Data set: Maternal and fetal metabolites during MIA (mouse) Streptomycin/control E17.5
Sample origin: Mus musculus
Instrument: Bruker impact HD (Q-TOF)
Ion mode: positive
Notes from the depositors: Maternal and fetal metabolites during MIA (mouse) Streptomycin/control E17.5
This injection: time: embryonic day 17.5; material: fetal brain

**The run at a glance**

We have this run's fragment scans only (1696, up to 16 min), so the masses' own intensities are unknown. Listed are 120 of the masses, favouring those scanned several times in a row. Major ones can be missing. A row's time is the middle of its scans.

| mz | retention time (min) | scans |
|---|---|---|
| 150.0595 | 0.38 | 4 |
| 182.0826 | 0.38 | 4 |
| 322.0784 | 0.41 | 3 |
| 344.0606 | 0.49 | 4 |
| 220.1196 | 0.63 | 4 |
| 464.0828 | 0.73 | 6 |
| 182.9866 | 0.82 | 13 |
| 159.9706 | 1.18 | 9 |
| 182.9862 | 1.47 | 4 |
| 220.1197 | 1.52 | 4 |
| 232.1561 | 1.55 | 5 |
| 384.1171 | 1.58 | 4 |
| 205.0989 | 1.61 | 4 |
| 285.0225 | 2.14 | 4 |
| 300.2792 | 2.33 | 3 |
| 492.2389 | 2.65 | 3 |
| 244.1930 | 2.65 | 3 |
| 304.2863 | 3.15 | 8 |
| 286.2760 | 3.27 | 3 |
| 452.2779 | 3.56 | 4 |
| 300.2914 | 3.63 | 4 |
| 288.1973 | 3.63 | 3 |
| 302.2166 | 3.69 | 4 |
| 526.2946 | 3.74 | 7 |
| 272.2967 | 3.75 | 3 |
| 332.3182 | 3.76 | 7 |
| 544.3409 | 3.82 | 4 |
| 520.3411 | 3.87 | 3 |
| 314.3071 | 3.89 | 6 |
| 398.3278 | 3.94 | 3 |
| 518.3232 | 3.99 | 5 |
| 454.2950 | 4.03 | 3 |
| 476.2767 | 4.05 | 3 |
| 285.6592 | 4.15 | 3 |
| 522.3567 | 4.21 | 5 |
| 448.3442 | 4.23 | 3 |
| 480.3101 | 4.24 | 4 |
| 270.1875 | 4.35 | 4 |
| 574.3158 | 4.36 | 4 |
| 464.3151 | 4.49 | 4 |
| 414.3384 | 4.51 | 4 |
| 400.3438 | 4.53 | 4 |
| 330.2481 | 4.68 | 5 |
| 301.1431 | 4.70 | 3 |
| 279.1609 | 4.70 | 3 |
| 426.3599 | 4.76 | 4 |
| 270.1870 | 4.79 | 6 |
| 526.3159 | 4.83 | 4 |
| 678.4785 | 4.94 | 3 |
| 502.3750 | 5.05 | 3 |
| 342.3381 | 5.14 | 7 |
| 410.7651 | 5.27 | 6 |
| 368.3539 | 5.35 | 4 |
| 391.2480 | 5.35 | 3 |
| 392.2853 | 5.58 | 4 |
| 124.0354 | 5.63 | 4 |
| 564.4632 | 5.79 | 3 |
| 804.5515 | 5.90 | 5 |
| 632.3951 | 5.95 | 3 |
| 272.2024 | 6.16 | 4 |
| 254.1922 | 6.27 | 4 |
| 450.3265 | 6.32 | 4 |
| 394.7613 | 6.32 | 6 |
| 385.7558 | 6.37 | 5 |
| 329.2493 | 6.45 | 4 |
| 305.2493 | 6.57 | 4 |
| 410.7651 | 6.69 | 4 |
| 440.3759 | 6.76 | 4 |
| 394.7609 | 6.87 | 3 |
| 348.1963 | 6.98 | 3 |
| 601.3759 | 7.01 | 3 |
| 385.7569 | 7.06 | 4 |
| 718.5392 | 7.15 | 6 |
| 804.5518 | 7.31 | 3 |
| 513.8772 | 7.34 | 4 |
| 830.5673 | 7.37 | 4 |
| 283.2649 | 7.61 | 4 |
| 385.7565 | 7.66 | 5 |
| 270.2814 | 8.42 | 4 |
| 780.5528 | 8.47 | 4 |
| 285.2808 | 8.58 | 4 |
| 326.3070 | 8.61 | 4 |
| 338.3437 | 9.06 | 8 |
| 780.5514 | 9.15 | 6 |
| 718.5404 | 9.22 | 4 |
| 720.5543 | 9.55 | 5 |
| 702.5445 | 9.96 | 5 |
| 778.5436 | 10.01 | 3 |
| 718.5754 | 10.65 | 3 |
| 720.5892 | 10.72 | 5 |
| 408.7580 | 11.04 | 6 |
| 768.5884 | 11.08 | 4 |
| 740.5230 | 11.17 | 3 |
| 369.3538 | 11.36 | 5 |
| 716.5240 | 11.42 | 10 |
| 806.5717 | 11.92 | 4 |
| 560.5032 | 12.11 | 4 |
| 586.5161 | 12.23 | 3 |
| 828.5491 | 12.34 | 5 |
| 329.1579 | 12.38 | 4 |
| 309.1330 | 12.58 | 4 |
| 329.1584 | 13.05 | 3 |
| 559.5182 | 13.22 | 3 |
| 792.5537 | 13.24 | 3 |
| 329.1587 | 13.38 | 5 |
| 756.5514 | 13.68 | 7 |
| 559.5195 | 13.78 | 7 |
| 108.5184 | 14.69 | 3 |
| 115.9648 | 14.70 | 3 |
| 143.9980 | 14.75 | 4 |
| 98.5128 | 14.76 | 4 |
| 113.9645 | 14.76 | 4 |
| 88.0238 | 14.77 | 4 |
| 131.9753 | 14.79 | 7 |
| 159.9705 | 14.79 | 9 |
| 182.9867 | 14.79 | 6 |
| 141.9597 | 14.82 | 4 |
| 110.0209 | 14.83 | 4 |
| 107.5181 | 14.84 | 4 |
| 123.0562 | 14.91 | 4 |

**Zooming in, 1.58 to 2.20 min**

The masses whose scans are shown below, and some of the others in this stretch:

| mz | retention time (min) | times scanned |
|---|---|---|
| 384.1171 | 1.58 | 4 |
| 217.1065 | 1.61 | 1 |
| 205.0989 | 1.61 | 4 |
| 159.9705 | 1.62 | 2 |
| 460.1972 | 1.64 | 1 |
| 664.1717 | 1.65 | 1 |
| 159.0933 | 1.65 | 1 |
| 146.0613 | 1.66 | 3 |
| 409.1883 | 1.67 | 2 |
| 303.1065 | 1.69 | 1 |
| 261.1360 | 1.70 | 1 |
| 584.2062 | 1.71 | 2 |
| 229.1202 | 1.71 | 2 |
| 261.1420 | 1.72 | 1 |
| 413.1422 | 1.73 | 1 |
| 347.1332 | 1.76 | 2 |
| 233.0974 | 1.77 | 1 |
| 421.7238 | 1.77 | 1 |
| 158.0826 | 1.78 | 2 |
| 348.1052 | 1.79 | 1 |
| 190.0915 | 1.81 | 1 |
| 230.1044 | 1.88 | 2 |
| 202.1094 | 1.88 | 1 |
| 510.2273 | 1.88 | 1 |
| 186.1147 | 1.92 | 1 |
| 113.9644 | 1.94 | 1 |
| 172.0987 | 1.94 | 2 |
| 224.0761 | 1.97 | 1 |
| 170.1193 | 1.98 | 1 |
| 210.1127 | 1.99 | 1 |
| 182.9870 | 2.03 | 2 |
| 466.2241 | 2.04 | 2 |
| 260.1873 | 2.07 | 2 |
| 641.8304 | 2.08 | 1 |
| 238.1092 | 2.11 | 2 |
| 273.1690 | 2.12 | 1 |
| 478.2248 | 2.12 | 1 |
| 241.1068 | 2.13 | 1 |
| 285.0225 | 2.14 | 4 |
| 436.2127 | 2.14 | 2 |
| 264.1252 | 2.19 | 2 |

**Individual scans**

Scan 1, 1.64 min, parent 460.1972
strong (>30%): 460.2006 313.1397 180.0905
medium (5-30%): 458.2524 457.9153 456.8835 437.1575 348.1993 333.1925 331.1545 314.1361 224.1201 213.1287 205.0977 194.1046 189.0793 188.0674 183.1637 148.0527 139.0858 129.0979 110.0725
[M+H]+ of C20H25N7O6; best candidate, uncertain: 5-methyltetrahydrofolic acid, CN1c2c(nc(N)[nH]c2=O)NCC1CNc1ccc(C(=O)NC(CCC(=O)O)C(=O)O)cc1.
Peaks:
  m/z 460.2006 precursor
  m/z 348.1993 C19H22N7+
  m/z 333.1925 C17H25N4O3+
  m/z 331.1545 C15H19N6O3+
  m/z 224.1201 C14H14N3+
  m/z 213.1287 C15H17O+
  m/z 205.0977 C11H13N2O2+
  m/z 189.0793 C9H9N4O+
  m/z 110.0725 C5H8N3+
Ranked candidates for C20H25N7O6 [M+H]+:
  5-methyltetrahydrofolic acid, CN1c2c(nc(N)[nH]c2=O)NCC1CNc1ccc(C(=O)NC(CCC(=O)O)C(=O)O)cc1 0.56
  Nc1nc2c(c(=O)[nH]1)NC(CCNc1ccc(C(=O)NC(CCC(=O)O)C(=O)O)cc1)CN2 0.12
  not listed 0.32

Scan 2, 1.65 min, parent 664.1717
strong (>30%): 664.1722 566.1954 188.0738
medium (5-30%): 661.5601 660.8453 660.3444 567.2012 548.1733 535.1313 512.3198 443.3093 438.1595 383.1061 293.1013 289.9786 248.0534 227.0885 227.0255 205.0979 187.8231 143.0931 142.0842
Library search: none. No confident formula. Neutral losses: H3PO4 to 566.1954, C5H7NO3 to 535.1313.

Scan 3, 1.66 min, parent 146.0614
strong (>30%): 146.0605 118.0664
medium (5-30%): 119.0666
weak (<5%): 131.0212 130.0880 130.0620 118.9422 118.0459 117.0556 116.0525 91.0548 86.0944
Composition C9H8NO+; not identified further. Likely class: Indoles and derivatives. A better scan would help confirm this.
Peaks:
  m/z 146.0605 precursor
  m/z 118.0664 C8H8N+
  m/z 91.0548 C7H7+

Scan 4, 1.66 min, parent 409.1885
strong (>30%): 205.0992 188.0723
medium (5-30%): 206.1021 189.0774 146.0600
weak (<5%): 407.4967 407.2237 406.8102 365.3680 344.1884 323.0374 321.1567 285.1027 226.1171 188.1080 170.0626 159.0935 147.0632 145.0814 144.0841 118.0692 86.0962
Composition C22H25N4O4+; not identified further. Likely class: Indoles and derivatives.
Peaks:
  m/z 205.0992 C11H13N2O2+
  m/z 188.0723 C11H10NO2+
  m/z 159.0935 C10H11N2+
  m/z 146.0600 C9H8NO+

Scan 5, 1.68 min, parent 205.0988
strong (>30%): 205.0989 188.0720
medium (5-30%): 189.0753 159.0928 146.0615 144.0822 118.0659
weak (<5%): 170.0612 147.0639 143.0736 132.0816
Tryptophan, C11H12N2O2, [M+H]+, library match (level 2). SMILES NC(Cc1c[nH]c2ccccc12)C(=O)O The spectrum does not separate it from O=C(O)CNCc1c[nH]c2ccccc12. Compound class: Indoles and derivatives.
Peaks:
  m/z 205.0989 precursor
  m/z 188.0720 C11H10NO2+
  m/z 170.0612 C11H8NO+
  m/z 159.0928 C10H11N2+
  m/z 146.0615 C9H8NO+
  m/z 144.0822 C10H10N+
  m/z 132.0816 C9H10N+
  m/z 118.0659 C8H8N+

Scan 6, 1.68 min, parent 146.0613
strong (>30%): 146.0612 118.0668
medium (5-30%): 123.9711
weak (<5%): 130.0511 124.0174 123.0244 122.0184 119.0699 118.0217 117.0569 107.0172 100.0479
Composition C9H8NO+; not identified further. Likely class: Indoles and derivatives. A better scan would help confirm this.
Peaks:
  m/z 146.0612 precursor
  m/z 118.0668 C8H8N+

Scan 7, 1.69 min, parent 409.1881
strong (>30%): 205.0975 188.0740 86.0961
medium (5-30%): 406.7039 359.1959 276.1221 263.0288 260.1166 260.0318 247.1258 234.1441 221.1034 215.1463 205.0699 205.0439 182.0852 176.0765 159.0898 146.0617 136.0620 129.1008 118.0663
Elutes with scan 5, and together they fit one molecule, C11H12N2O2, as [M+H]+ there and [2M+H]+ here. So this ion is probably C22H25N4O4+.
Peaks:
  m/z 276.1221 C15H18NO4+
  m/z 247.1258 C17H15N2+
  m/z 221.1034 C10H13N4O2+
  m/z 215.1463 C15H19O+
  m/z 205.0975 C11H13N2O2+
  m/z 188.0740 C11H10NO2+
  m/z 159.0898 C5H11N4O2+
  m/z 146.0617 C9H8NO+
  m/z 136.0620 C4H10NO4+
  m/z 118.0663 C8H8N+
  m/z 86.0961 C5H12N+

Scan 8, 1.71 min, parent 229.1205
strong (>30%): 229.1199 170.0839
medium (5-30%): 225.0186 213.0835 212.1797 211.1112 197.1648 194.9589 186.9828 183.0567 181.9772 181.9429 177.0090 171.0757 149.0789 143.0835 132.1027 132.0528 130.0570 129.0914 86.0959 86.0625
Composition C10H17N2O4+; not identified further. Likely class: Carboxylic acids and derivatives. A better scan would help confirm this.
Peaks:
  m/z 229.1199 precursor
  m/z 211.1112 C10H15N2O3+
  m/z 171.0757 C7H11N2O3+
  m/z 170.0839 C8H12NO3+
  m/z 143.0835 C6H11N2O2+
  m/z 132.1027 C6H14NO2+
  m/z 129.0914 C7H13O2+
  m/z 86.0959 C5H12N+

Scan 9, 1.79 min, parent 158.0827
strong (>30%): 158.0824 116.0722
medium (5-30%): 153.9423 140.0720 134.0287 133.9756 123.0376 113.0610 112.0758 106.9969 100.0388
Ion C7H12NO3+, likely [M+H]+ of C7H11NO3; structure open.
Peaks:
  m/z 158.0824 precursor
  m/z 140.0720 C7H10NO2+
  m/z 116.0722 C5H10NO2+
  m/z 113.0610 C6H9O2+
  m/z 112.0758 C6H10NO+
  m/z 100.0388 C4H6NO2+
Ranked candidates for C7H11NO3 [M+H]+:
  N-acetylproline, CC(=O)N1CCCC1C(=O)O 0.47
  not listed 0.53

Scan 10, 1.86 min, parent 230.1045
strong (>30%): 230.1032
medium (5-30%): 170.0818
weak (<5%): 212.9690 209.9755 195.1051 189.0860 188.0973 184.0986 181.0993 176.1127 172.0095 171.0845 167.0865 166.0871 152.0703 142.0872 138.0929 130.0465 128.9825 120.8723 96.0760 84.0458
Best ion formula, uncertain: C10H16NO5+.
Peaks:
  m/z 230.1032 precursor
  m/z 184.0986 C9H14NO3+
  m/z 170.0818 C8H12NO3+
  m/z 166.0871 C9H12NO2+
  m/z 152.0703 C8H10NO2+
  m/z 142.0872 C7H12NO2+
  m/z 138.0929 C8H12NO+
  m/z 128.9825 C4HO5+
  m/z 84.0458 C4H6NO+

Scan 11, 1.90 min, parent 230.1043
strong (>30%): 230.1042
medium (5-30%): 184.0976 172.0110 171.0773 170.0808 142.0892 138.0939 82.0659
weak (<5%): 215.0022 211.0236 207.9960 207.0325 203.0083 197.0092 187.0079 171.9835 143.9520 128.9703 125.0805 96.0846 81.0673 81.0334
Best ion formula, uncertain: C10H16NO5+. A better scan would help confirm this.

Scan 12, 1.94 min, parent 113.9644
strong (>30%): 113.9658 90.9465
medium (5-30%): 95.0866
Reads as iron adduct ion (FeC2H4NO+). A better scan would help confirm this.

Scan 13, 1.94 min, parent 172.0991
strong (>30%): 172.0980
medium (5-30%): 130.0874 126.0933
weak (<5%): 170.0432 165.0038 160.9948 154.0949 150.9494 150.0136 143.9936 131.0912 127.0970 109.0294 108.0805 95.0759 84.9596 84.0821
Ion C8H14NO3+, likely [M+H]+ of C8H13NO3; structure open. A better scan would help confirm this.
Peaks:
  m/z 172.0980 precursor
  m/z 130.0874 C6H12NO2+
  m/z 126.0933 C7H12NO+
  m/z 109.0294 C6H5O2+
  m/z 108.0805 C7H10N+
  m/z 84.0821 C5H10N+

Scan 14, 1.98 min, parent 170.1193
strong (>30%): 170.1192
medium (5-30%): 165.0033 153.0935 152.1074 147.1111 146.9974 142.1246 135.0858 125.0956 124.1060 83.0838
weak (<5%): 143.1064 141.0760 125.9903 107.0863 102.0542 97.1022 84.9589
Best ion formula, uncertain: C9H16NO2+.
Peaks:
  m/z 170.1192 precursor
  m/z 153.0935 C9H13O2+
  m/z 152.1074 C9H14NO+
  m/z 143.1064 C8H15O2+
  m/z 142.1246 C8H16NO+
  m/z 125.0956 C8H13O+
  m/z 107.0863 C8H11+
  m/z 102.0542 C4H8NO2+
  m/z 97.1022 C7H13+
Ranked candidates:
  9-amino-9-oxononanoic acid, NC(=O)CCCCCCCC(=O)O as [M+H-H2O]+ 0.10
  2-ethyl-5-oxocyclohexane-1-carboxamide, CCC1CCC(=O)CC1C(N)=O as [M+H]+ 0.04
  not listed 0.86

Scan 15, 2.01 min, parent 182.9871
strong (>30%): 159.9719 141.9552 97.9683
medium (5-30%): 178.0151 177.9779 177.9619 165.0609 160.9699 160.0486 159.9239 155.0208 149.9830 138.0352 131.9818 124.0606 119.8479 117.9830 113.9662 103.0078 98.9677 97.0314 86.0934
Reads as inorganic or metal-containing ion.

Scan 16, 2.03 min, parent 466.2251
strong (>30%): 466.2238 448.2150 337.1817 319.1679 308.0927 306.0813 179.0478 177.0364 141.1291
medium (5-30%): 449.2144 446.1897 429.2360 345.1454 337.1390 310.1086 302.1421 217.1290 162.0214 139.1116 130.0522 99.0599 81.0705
Best ion formula, uncertain: C19H36N3O8S+. A better scan would help confirm this.
Peaks:
  m/z 466.2238 precursor
  m/z 448.2150 C19H34N3O7S+
  m/z 337.1817 C14H29N2O5S+
  m/z 337.1390 C16H21N2O6+
  m/z 310.1086 C10H20N3O6S+
  m/z 308.0927 C10H18N3O6S+
  m/z 217.1290 C11H21O2S+
  m/z 141.1291 C9H17O+
  m/z 139.1116 C9H15O+
  m/z 130.0522 C5H8NO3+
  m/z 81.0705 C6H9+
Ranked candidates for C19H35N3O8S [M+H]+:
  CCCCCC(O)C(CCO)SCC(NC(=O)CCC(N)C(=O)O)C(=O)NCC(=O)O 0.22
  not listed 0.78

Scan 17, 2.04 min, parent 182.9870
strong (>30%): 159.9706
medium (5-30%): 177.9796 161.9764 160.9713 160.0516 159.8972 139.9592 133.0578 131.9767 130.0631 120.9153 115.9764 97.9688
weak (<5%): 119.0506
Reads as inorganic or metal-containing ion.

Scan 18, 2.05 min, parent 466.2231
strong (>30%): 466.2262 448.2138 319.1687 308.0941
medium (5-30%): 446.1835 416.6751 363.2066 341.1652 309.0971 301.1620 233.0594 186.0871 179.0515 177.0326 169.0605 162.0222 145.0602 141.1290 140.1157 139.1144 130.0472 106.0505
Best ion formula, uncertain: C19H36N3O8S+.
Peaks:
  m/z 466.2262 precursor
  m/z 448.2138 C19H34N3O7S+
  m/z 363.2066 C17H31O8+
  m/z 308.0941 C10H18N3O6S+
  m/z 186.0871 C7H12N3O3+
  m/z 169.0605 C7H9N2O3+
  m/z 162.0222 C5H8NO3S+
  m/z 145.0602 C5H9N2O3+
  m/z 141.1290 C9H17O+
  m/z 139.1144 C9H15O+
  m/z 106.0505 C3H8NO3+
Ranked candidates for C19H35N3O8S [M+H]+:
  CCCCCC(O)C(CCO)SCC(NC(=O)CCC(N)C(=O)O)C(=O)NCC(=O)O 0.32
  not listed 0.68

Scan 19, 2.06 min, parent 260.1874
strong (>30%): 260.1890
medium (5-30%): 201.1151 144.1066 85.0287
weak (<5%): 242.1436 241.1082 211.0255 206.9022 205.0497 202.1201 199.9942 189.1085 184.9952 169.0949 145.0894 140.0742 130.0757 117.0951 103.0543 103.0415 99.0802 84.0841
Best ion formula, uncertain: C13H26NO4+. Likely class: Fatty Acyls.
Peaks:
  m/z 260.1890 precursor
  m/z 201.1151 C10H17O4+
  m/z 103.0543 C8H7+
  m/z 103.0415 C4H7O3+
  m/z 99.0802 C6H11O+
  m/z 85.0287 C4H5O2+

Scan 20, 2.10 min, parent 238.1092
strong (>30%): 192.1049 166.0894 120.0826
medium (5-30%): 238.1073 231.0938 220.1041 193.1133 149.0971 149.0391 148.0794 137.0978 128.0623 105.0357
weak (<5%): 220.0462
Ion C12H16NO4+, likely [M+H]+ of C12H15NO4; structure open.
Peaks:
  m/z 238.1073 precursor
  m/z 192.1049 C11H14NO2+
  m/z 149.0971 C10H13O+
  m/z 137.0978 C9H13O+
  m/z 120.0826 C8H10N+
  m/z 105.0357 C7H5O+

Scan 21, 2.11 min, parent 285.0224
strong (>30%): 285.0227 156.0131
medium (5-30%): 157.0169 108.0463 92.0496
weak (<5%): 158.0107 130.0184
[M+H]+ of C10H9ClN4O2S; best candidate, uncertain: Sulfachloropyridazine, Nc1ccc(S(=O)(=O)Nc2ccc(Cl)nn2)cc1. Likely class: Benzene and substituted derivatives.
Peaks:
  m/z 285.0227 precursor
  m/z 156.0131 C6H6NO2S+
  m/z 130.0184 C4H5ClN3+
  m/z 108.0463 C6H6NO+
  m/z 92.0496 C6H6N+
Ranked candidates for C10H9ClN4O2S [M+H]+:
  Sulfachloropyridazine, Nc1ccc(S(=O)(=O)Nc2ccc(Cl)nn2)cc1 0.60
  Sulfaclozine, Nc1ccc(S(=O)(=O)Nc2cncc(Cl)n2)cc1 0.04
  not listed 0.36

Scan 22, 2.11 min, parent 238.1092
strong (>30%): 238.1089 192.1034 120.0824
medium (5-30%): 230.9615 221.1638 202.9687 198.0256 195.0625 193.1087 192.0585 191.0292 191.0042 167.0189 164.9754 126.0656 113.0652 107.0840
[M+H]+ of C12H15NO4; best candidate, uncertain: N-lactoyl-phenylalanine, CC(O)C(=O)NC(Cc1ccccc1)C(=O)O. Likely class: Carboxylic acids and derivatives. A better scan would help confirm this.
Peaks:
  m/z 238.1089 precursor
  m/z 192.1034 C11H14NO2+
  m/z 120.0824 C8H10N+
Ranked candidates for C12H15NO4 [M+H]+:
  N-lactoyl-phenylalanine, CC(O)C(=O)NC(Cc1ccccc1)C(=O)O 0.57
  3-hydroxypropionyl phenylalanine, O=C(CCO)NC(Cc1ccccc1)C(=O)O 0.06
  not listed 0.37

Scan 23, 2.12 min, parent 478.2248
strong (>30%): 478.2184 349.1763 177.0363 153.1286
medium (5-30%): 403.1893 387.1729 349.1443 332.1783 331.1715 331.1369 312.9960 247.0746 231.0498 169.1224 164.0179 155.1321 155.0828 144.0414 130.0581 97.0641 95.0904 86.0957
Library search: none. No confident formula. Small ions: 86.0957 C5H12N+.

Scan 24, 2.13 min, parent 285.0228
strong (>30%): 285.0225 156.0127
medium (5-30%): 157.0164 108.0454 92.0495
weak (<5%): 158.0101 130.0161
[M+H]+ of Sulfachloropyridazine (C10H9ClN4O2S); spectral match. Nc1ccc(S(=O)(=O)Nc2ccc(Cl)nn2)cc1 Could also be Sulfaclozine (Nc1ccc(S(=O)(=O)Nc2cncc(Cl)n2)cc1).
Peaks:
  m/z 285.0225 precursor
  m/z 156.0127 C6H6NO2S+
  m/z 130.0161 C4H5ClN3+
  m/z 108.0454 C6H6NO+
  m/z 92.0495 C6H6N+

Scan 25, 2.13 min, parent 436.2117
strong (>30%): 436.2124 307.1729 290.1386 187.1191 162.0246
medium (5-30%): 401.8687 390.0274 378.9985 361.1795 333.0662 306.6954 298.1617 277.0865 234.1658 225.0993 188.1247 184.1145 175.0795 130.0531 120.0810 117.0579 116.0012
Ion C18H34N3O7S+, likely [M+H]+ of C18H33N3O7S; structure open. Likely class: Carboxylic acids and derivatives. A better scan would help confirm this.
Peaks:
  m/z 436.2124 precursor
  m/z 361.1795 C16H29N2O5S+
  m/z 277.0865 C10H17N2O5S+
  m/z 234.1658 C10H24N3OS+
  m/z 225.0993 C8H17O7+
  m/z 184.1145 C13H14N+
  m/z 175.0795 C8H15O2S+
  m/z 162.0246 C5H8NO3S+
  m/z 120.0810 C8H10N+
Ranked candidates for C18H33N3O7S [M+H]+:
  NC(CCC(=O)NC(CSCCCCCCCCO)C(=O)NCC(=O)O)C(=O)O (in silico) 0.12
  CCCCCC(CCO)SCC(NC(=O)CCC(N)C(=O)O)C(=O)NCC(=O)O (in silico) 0.03
  not listed 0.85

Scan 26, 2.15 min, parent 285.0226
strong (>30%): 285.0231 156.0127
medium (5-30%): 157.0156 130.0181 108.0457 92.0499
[M+H]+ of C10H9ClN4O2S; best candidate, uncertain: Sulfachloropyridazine, Nc1ccc(S(=O)(=O)Nc2ccc(Cl)nn2)cc1. Likely class: Benzene and substituted derivatives.
Peaks:
  m/z 285.0231 precursor
  m/z 156.0127 C6H6NO2S+
  m/z 130.0181 C4H5ClN3+
  m/z 108.0457 C6H6NO+
  m/z 92.0499 C6H6N+
Ranked candidates for C10H9ClN4O2S [M+H]+:
  Sulfachloropyridazine, Nc1ccc(S(=O)(=O)Nc2ccc(Cl)nn2)cc1 0.61
  Sulfaclozine, Nc1ccc(S(=O)(=O)Nc2cncc(Cl)n2)cc1 0.04
  not listed 0.35

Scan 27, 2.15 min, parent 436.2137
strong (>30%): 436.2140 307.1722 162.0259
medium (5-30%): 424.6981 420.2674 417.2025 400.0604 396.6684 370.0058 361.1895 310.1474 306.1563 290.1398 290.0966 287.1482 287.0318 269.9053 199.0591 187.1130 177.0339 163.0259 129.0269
Ion C18H34N3O7S+, likely [M+H]+ of C18H33N3O7S; structure open. A better scan would help confirm this.
Peaks:
  m/z 436.2140 precursor
  m/z 307.1722 C13H27N2O4S+
  m/z 287.1482 C14H23O6+
  m/z 187.1130 C13H15O+
  m/z 163.0259 C5H7O6+
Ranked candidates for C18H33N3O7S [M+H]+:
  CCC(O)CCCCCSCC(NC(=O)CCC(N)C(=O)O)C(=O)NCC(=O)O (in silico) 0.06
  NC(CCC(=O)NC(CSCCCCCCCCO)C(=O)NCC(=O)O)C(=O)O (in silico) 0.05
  not listed 0.89

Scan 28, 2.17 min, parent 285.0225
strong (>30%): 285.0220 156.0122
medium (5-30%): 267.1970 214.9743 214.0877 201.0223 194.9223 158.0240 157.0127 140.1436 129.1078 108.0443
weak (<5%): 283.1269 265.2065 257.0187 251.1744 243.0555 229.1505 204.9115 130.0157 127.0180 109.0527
Likely Sulfaclozine, Nc1ccc(S(=O)(=O)Nc2cncc(Cl)n2)cc1 or a close isomer (C10H9ClN4O2S, [M+H]+). Likely class: Benzene and substituted derivatives.
Peaks:
  m/z 285.0220 precursor
  m/z 201.0223 C9H5N4S+
  m/z 156.0122 C6H6NO2S+
  m/z 130.0157 C4H5ClN3+
  m/z 108.0443 C6H6NO+
Ranked candidates for C10H9ClN4O2S [M+H]+:
  Sulfaclozine, Nc1ccc(S(=O)(=O)Nc2cncc(Cl)n2)cc1 0.33
  Sulfachloropyridazine, Nc1ccc(S(=O)(=O)Nc2ccc(Cl)nn2)cc1 0.31
  sulfachlorpyrazine, Nc1ccc(S(=O)(=O)Nc2cnc(Cl)cn2)cc1 0.04
  not listed 0.32

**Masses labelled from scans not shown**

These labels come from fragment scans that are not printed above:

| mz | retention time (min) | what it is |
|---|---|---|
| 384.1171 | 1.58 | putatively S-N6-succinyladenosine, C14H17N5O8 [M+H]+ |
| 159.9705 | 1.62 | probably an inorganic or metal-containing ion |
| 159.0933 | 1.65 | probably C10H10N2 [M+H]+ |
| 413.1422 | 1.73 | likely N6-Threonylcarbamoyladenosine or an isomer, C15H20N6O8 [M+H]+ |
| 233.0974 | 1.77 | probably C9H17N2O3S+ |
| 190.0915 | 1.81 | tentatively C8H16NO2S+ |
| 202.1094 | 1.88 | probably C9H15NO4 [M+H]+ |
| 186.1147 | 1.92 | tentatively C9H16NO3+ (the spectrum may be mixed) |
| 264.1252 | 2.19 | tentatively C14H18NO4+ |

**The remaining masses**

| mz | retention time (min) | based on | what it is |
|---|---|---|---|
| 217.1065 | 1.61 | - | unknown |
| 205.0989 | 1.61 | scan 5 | putatively Tryptophan or an isomer, C11H12N2O2 [M+H]+ |
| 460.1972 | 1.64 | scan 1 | tentatively 5-methyltetrahydrofolic acid, C20H25N7O6 [M+H]+ |
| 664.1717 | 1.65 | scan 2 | unknown |
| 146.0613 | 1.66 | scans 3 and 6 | probably C9H8NO+ |
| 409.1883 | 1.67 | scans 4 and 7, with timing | probably [2M+H]+ of the molecule that gives 205.0989 (putatively Tryptophan or an isomer) |
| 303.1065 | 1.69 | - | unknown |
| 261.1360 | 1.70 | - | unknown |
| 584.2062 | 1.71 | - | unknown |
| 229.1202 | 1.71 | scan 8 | probably C10H17N2O4+ |
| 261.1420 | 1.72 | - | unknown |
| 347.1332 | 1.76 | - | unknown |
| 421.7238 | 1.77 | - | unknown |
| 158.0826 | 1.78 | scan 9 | probably C7H11NO3 [M+H]+ |
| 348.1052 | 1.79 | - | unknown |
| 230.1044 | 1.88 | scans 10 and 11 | tentatively C10H16NO5+ |
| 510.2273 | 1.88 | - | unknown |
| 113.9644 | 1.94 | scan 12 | probably an iron adduct ion |
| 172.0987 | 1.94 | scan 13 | probably C8H13NO3 [M+H]+ |
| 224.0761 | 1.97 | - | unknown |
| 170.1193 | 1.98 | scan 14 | tentatively C9H16NO2+ |
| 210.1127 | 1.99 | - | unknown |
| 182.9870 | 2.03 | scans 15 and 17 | probably an inorganic or metal-containing ion |
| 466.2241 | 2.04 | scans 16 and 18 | tentatively C19H36N3O8S+ |
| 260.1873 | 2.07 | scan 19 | tentatively C13H26NO4+ |
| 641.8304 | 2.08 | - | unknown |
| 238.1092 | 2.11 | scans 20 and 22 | tentatively N-lactoyl-phenylalanine, C12H15NO4 [M+H]+ |
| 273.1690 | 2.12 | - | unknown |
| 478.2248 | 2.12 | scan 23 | unknown |
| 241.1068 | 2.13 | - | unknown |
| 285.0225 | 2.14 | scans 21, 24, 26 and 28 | putatively Sulfachloropyridazine or an isomer, C10H9ClN4O2S [M+H]+, often an added standard |
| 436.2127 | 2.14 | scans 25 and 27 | probably C18H33N3O7S [M+H]+ |

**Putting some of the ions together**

- At 1.61 min, 2 masses probably come from one molecule, putatively Tryptophan or an isomer (C11H12N2O2): 205.0989 [M+H]+ and 409.1883 [2M+H]+.